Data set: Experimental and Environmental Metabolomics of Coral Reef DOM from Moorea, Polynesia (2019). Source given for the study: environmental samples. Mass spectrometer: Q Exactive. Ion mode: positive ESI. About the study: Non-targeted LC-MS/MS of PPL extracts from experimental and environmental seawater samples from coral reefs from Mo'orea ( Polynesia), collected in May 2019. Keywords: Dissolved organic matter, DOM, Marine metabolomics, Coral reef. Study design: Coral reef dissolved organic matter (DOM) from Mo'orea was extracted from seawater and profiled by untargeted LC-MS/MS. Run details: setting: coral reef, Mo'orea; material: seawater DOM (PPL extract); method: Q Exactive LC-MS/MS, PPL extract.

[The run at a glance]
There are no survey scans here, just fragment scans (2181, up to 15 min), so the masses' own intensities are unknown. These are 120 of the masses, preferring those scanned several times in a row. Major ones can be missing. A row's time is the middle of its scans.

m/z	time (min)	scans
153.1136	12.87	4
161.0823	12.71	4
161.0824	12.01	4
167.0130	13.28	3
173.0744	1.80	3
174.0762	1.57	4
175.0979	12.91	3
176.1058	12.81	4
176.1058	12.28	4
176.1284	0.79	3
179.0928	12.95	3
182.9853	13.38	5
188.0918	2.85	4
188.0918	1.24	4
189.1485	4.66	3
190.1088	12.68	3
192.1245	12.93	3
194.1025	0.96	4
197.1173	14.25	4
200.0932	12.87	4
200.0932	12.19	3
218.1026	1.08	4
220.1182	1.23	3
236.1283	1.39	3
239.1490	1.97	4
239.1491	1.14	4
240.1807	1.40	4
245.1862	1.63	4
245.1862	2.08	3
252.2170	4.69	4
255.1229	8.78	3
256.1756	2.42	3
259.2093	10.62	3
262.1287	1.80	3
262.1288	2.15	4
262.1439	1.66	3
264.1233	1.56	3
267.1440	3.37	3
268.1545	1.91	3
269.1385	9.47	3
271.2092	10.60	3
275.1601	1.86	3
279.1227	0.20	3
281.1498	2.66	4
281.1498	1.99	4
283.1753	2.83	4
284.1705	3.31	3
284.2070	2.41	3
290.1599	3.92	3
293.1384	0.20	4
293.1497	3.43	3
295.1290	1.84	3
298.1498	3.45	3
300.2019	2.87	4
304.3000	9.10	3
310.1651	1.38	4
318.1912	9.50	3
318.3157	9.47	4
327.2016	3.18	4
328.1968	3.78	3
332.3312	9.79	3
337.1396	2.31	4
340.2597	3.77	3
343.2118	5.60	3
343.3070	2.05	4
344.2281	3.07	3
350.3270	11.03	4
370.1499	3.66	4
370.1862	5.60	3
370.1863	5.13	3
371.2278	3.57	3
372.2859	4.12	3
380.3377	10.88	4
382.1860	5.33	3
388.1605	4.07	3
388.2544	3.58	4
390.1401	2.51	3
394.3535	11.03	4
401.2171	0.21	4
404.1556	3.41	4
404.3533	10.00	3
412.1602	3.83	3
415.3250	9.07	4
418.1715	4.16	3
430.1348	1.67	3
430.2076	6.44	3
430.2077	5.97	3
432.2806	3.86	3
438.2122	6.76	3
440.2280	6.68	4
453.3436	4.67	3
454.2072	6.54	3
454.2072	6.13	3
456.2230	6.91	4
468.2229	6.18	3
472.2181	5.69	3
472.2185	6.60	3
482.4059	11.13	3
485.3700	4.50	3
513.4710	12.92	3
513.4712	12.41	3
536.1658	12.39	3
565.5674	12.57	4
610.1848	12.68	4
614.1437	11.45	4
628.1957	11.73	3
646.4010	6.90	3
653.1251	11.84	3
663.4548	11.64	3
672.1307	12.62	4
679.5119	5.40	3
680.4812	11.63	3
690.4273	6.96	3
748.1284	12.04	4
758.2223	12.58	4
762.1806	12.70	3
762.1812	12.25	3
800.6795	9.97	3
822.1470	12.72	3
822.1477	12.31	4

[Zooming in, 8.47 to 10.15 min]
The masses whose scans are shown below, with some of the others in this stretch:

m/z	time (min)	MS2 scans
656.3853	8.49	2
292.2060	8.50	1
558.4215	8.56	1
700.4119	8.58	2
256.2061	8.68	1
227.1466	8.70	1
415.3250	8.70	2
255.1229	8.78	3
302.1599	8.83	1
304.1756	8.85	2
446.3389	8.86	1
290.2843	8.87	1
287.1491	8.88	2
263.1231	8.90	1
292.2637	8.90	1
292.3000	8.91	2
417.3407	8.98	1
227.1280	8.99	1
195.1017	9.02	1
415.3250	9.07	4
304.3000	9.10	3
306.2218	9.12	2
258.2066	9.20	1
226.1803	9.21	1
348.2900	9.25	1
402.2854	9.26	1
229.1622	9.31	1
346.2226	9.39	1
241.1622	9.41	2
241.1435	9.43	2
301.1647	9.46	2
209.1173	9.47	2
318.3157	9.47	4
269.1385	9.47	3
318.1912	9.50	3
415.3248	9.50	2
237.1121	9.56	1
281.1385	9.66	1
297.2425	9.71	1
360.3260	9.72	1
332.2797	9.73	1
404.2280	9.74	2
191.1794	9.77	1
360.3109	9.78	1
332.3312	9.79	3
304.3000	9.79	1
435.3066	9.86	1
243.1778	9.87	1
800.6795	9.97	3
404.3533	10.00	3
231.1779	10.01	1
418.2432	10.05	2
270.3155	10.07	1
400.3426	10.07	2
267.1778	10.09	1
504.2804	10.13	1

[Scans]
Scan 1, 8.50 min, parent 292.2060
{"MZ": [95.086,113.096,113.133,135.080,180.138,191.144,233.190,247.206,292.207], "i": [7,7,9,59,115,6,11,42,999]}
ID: Small ions: 113.133 C8H17+, 113.096 C7H13O+, 95.086 C7H11+.

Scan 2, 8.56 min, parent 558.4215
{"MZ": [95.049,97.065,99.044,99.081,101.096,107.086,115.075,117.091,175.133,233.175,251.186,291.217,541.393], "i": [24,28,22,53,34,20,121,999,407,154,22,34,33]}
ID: Tentatively PPG (9), CC(O)COC(C)COC(C)COC(C)COC(C)COC(C)COC(C)COC(C)COC(C)CO (C27H56O10, [M+NH4]+). Estimated probability 0.66. Likely class: Organooxygen compounds.
Ranked candidates for C27H56O10 [M+NH4]+:
PPG (9), CC(O)COC(C)COC(C)COC(C)COC(C)COC(C)COC(C)COC(C)COC(C)CO: 0.66
something else: 0.34
Peak formulas, by exact mass:
233.175: C12H25O4+
175.133: C9H19O3+
117.091: C6H13O2+
115.075: C6H11O2+
99.081: C6H11O+

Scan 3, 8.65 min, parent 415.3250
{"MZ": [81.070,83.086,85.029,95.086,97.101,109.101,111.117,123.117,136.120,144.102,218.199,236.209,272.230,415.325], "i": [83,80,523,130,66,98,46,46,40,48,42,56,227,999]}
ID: Small ions: 144.102 C7H14NO2+, 123.117 C9H15+, 111.117 C8H15+, 109.101 C8H13+, 97.101 C7H13+, 95.086 C7H11+, 85.029 C4H5O2+, 83.086 C6H11+, 81.070 C6H9+.

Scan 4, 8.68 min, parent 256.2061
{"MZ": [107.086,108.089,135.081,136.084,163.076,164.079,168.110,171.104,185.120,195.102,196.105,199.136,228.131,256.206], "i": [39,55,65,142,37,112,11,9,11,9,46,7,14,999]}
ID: Small ions: 107.086 C8H11+.

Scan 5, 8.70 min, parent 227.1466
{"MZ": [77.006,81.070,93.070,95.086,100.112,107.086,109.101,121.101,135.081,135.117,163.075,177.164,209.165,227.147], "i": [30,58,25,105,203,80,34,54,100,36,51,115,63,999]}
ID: C13H23OS+; most likely C13H22OS as [M+H]+. No structure assigned. This scan alone may not settle the call. Estimated probability 0.82.
Peak formulas, by exact mass:
227.147: precursor
177.164: C13H21+ (H2OS lost)
135.117: C10H15+ (C3H8OS lost)
135.081: C9H11O+
121.101: C9H13+
109.101: C8H13+
107.086: C8H11+
95.086: C7H11+
93.070: C7H9+
81.070: C6H9+
77.006: C2H5OS+

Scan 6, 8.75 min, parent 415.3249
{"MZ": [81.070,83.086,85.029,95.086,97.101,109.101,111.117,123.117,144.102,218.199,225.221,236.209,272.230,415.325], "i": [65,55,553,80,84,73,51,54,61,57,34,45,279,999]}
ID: Small ions: 144.102 C7H14NO2+, 123.117 C9H15+, 111.117 C8H15+, 109.101 C8H13+, 97.101 C7H13+, 95.086 C7H11+, 85.029 C4H5O2+, 83.086 C6H11+, 81.070 C6H9+.

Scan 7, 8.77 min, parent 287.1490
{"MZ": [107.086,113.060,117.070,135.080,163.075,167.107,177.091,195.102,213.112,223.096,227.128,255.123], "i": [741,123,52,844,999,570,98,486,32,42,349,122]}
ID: C14H23O6+; most likely C14H22O6 as [M+H]+. No structure assigned. Estimated probability 0.97.
Peak formulas, by exact mass:
255.123: C13H19O5+ (CH4O lost)
227.128: C12H19O4+ (C2H4O2 lost)
223.096: C12H15O4+
195.102: C11H15O3+ (C3H8O3 lost)
177.091: C11H13O2+
167.107: C10H15O2+
135.080: C9H11O+
117.070: C9H9+
113.060: C6H9O2+
107.086: C8H11+

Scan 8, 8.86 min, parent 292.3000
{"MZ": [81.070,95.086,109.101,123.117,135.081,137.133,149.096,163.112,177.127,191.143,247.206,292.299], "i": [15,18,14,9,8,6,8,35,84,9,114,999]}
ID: Small ions: 137.133 C10H17+, 123.117 C9H15+, 109.101 C8H13+, 95.086 C7H11+, 81.070 C6H9+.

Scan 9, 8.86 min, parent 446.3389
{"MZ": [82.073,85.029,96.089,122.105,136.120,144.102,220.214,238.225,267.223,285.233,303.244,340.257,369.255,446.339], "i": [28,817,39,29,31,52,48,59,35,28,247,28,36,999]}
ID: Small ions: 85.029 C4H5O2+. Ranked ion formulas (unconfirmed): C26H44N3O3+, score 0.17; C24H49NO4P+, score 0.12.

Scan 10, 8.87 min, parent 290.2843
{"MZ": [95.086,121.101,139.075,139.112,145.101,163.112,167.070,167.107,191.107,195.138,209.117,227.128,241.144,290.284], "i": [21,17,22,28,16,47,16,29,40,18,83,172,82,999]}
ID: Small ions: 121.101 C9H13+, 95.086 C7H11+.

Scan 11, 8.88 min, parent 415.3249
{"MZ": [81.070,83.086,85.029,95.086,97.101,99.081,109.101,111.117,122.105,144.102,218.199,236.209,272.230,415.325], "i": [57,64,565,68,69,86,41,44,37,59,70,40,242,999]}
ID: Small ions: 144.102 C7H14NO2+, 111.117 C8H15+, 109.101 C8H13+, 99.081 C6H11O+, 97.101 C7H13+, 95.086 C7H11+, 85.029 C4H5O2+, 83.086 C6H11+, 81.070 C6H9+.

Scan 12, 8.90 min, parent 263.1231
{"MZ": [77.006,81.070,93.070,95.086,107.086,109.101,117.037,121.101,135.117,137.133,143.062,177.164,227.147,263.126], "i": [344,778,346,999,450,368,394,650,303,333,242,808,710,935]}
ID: Neutral losses: HCl to 227.147. Small ions: 137.133 C10H17+, 135.117 C10H15+, 121.101 C9H13+, 109.101 C8H13+, 107.086 C8H11+, 95.086 C7H11+, 93.070 C7H9+, 81.070 C6H9+.

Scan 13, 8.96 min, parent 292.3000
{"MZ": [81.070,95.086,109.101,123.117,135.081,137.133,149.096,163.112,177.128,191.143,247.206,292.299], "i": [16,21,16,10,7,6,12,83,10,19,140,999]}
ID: Small ions: 123.117 C9H15+, 109.101 C8H13+, 95.086 C7H11+, 81.070 C6H9+.

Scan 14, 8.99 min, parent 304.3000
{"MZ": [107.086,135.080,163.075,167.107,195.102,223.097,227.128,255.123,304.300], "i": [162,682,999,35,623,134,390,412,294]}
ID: Best ion formula, uncertain: C21H38N+. This scan alone may not settle the call. Much of the strong signal is not assigned to this ion.

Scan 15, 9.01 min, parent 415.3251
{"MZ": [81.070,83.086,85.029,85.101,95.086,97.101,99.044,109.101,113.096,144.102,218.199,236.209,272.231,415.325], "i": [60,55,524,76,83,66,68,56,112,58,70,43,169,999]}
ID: Small ions: 144.102 C7H14NO2+, 113.096 C7H13O+, 109.101 C8H13+, 99.044 C5H7O2+, 97.101 C7H13+, 95.086 C7H11+, 85.101 C6H13+, 85.029 C4H5O2+, 83.086 C6H11+, 81.070 C6H9+.

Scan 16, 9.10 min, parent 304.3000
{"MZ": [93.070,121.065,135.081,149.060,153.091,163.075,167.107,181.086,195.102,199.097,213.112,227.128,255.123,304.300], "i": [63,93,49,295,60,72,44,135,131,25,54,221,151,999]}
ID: Best ion formula, uncertain: C21H38N+. This scan alone may not settle the call.

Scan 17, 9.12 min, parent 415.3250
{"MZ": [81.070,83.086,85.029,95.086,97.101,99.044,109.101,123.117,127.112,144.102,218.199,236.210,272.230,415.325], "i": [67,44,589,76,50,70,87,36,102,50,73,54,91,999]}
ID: Small ions: 144.102 C7H14NO2+, 127.112 C8H15O+, 123.117 C9H15+, 109.101 C8H13+, 99.044 C5H7O2+, 97.101 C7H13+, 95.086 C7H11+, 85.029 C4H5O2+, 83.086 C6H11+, 81.070 C6H9+.

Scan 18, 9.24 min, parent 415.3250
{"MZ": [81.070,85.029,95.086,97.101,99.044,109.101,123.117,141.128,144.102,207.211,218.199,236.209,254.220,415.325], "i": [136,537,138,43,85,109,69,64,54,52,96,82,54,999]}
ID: Small ions: 144.102 C7H14NO2+, 141.128 C9H17O+, 123.117 C9H15+, 109.101 C8H13+, 99.044 C5H7O2+, 97.101 C7H13+, 95.086 C7H11+, 85.029 C4H5O2+, 81.070 C6H9+.

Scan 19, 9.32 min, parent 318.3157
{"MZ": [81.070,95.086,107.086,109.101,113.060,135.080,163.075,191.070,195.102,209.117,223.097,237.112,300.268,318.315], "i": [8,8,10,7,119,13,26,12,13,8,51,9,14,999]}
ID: Small ions: 113.060 C6H9O2+, 109.101 C8H13+, 107.086 C8H11+, 95.086 C7H11+, 81.070 C6H9+.

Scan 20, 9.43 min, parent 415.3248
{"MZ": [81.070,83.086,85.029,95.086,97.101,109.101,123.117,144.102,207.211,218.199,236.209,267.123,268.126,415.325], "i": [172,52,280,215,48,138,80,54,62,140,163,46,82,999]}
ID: Small ions: 144.102 C7H14NO2+, 123.117 C9H15+, 109.101 C8H13+, 97.101 C7H13+, 95.086 C7H11+, 85.029 C4H5O2+, 83.086 C6H11+, 81.070 C6H9+.

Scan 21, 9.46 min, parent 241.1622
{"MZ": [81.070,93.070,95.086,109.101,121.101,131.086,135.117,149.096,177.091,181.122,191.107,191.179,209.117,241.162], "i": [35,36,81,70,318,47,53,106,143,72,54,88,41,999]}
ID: C14H25OS+; most likely C14H24OS as [M+H]+. No structure assigned. This scan alone may not settle the call. Estimated probability 0.82.
Peak formulas, by exact mass:
241.162: precursor
191.179: C14H23+ (H2OS lost)
149.096: C10H13O+
135.117: C10H15+
131.086: C10H11+
121.101: C9H13+
109.101: C8H13+
95.086: C7H11+
93.070: C7H9+
81.070: C6H9+

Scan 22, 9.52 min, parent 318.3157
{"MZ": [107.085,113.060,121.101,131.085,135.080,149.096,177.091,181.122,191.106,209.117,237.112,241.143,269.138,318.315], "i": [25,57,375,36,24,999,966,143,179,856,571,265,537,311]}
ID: Small ions: 121.101 C9H13+, 113.060 C6H9O2+.

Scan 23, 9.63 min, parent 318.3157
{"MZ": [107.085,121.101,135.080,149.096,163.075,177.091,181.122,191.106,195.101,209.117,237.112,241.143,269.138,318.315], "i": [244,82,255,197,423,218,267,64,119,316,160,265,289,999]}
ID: Small ions: 121.101 C9H13+, 107.085 C8H11+.

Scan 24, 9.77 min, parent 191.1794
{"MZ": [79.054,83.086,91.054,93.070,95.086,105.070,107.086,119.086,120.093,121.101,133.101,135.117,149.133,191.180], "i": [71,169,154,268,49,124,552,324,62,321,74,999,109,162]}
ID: The ion is C14H23+. May be an in-source fragment. Estimated probability 1.00.
Peak formulas, by exact mass:
191.180: precursor
149.133: C11H17+ (C3H6 lost)
135.117: C10H15+ (C4H8 lost)
133.101: C10H13+ (C4H10 lost)
121.101: C9H13+ (C5H10 lost)
119.086: C9H11+ (C5H12 lost)
107.086: C8H11+ (C6H12 lost)
105.070: C8H9+ (C6H14 lost)
95.086: C7H11+ (C7H12 lost)
93.070: C7H9+ (C7H14 lost)
91.054: C7H7+
83.086: C6H11+
79.054: C6H7+

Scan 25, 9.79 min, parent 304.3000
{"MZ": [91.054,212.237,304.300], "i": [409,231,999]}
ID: The ion is C21H38N+. Estimated probability 1.00. Likely class: Benzene and substituted derivatives.
Peak formulas, by exact mass:
304.300: precursor
212.237: C14H30N+ (C7H8 lost)
91.054: C7H7+

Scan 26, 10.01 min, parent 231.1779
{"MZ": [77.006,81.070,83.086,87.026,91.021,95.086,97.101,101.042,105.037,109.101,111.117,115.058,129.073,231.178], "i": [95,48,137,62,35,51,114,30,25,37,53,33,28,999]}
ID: C13H27OS+; most likely C13H26OS as [M+H]+. No structure assigned. Estimated probability 0.96.
Peak formulas, by exact mass:
231.178: precursor
129.073: C7H13S+
115.058: C6H11S+
111.117: C8H15+
109.101: C8H13+
105.037: C4H9OS+
101.042: C5H9S+
97.101: C7H13+
95.086: C7H11+
91.021: C3H7OS+
87.026: C4H7S+
83.086: C6H11+
81.070: C6H9+
77.006: C2H5OS+

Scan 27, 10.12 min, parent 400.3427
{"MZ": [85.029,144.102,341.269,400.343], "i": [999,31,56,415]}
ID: The ion is C23H46NO4+. Estimated probability 1.00. Likely class: Fatty Acyls.
Peak formulas, by exact mass:
400.343: precursor
341.269: C20H37O4+ (C3H9N lost)
85.029: C4H5O2+

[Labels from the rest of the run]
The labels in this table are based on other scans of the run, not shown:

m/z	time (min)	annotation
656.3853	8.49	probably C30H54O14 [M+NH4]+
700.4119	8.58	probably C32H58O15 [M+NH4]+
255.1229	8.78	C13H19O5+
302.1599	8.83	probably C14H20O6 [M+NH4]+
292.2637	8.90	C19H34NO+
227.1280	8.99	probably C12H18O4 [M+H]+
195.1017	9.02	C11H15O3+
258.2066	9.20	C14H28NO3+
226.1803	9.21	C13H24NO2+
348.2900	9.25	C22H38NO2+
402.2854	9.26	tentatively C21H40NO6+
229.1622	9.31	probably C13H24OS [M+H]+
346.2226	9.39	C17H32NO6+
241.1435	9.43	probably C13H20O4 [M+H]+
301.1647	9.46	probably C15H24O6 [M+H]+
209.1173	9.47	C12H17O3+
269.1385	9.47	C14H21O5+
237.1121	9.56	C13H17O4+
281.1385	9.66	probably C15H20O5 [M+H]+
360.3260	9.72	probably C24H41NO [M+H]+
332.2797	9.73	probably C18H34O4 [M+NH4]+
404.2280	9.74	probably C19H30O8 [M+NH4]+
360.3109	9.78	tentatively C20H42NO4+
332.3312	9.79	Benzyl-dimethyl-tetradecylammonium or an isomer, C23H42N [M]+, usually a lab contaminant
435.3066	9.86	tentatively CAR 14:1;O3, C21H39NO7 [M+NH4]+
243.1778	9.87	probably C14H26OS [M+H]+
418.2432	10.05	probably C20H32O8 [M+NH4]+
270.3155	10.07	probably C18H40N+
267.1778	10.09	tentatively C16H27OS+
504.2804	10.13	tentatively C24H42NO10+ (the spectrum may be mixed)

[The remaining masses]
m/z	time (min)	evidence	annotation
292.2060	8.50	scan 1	unknown
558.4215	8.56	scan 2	tentatively PPG (9), C27H56O10 [M+NH4]+, usually a lab contaminant
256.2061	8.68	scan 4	unknown
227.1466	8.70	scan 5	probably C13H22OS [M+H]+
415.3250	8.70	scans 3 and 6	unknown
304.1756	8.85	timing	probably [M+NH4]+ of the molecule that gives 287.1491 (C14H22O6)
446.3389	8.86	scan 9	unknown
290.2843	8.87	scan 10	unknown
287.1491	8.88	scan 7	probably C14H22O6 [M+H]+
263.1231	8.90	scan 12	unknown
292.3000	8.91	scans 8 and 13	unknown
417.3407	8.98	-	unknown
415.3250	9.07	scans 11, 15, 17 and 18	unknown
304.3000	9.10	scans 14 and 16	tentatively C21H38N+ (the spectrum may be mixed)
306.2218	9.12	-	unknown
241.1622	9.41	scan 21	probably C14H24OS [M+H]+
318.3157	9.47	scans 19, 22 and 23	unknown
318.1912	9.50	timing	probably [M+NH4]+ of the molecule that gives 301.1647 (C15H24O6)
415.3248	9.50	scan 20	unknown
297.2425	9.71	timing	probably [M+H-H2O]+ of the molecule that gives 332.2797 (C18H34O4)
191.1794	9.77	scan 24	C14H23+
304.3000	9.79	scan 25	C21H38N+
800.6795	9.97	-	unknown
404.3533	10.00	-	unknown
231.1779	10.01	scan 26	probably C13H26OS [M+H]+
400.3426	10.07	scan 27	C23H46NO4+

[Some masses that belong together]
- At 8.88 min, 2 masses probably come from one molecule, C14H22O6: 287.1491 [M+H]+ and 304.1756 [M+NH4]+.
- At 9.46 min, 2 masses probably come from one molecule, C15H24O6: 301.1647 [M+H]+ and 318.1912 [M+NH4]+.
- At 9.73 min, 2 masses probably come from one molecule, C18H34O4: 332.2797 [M+NH4]+ and 297.2425 [M+H-H2O]+.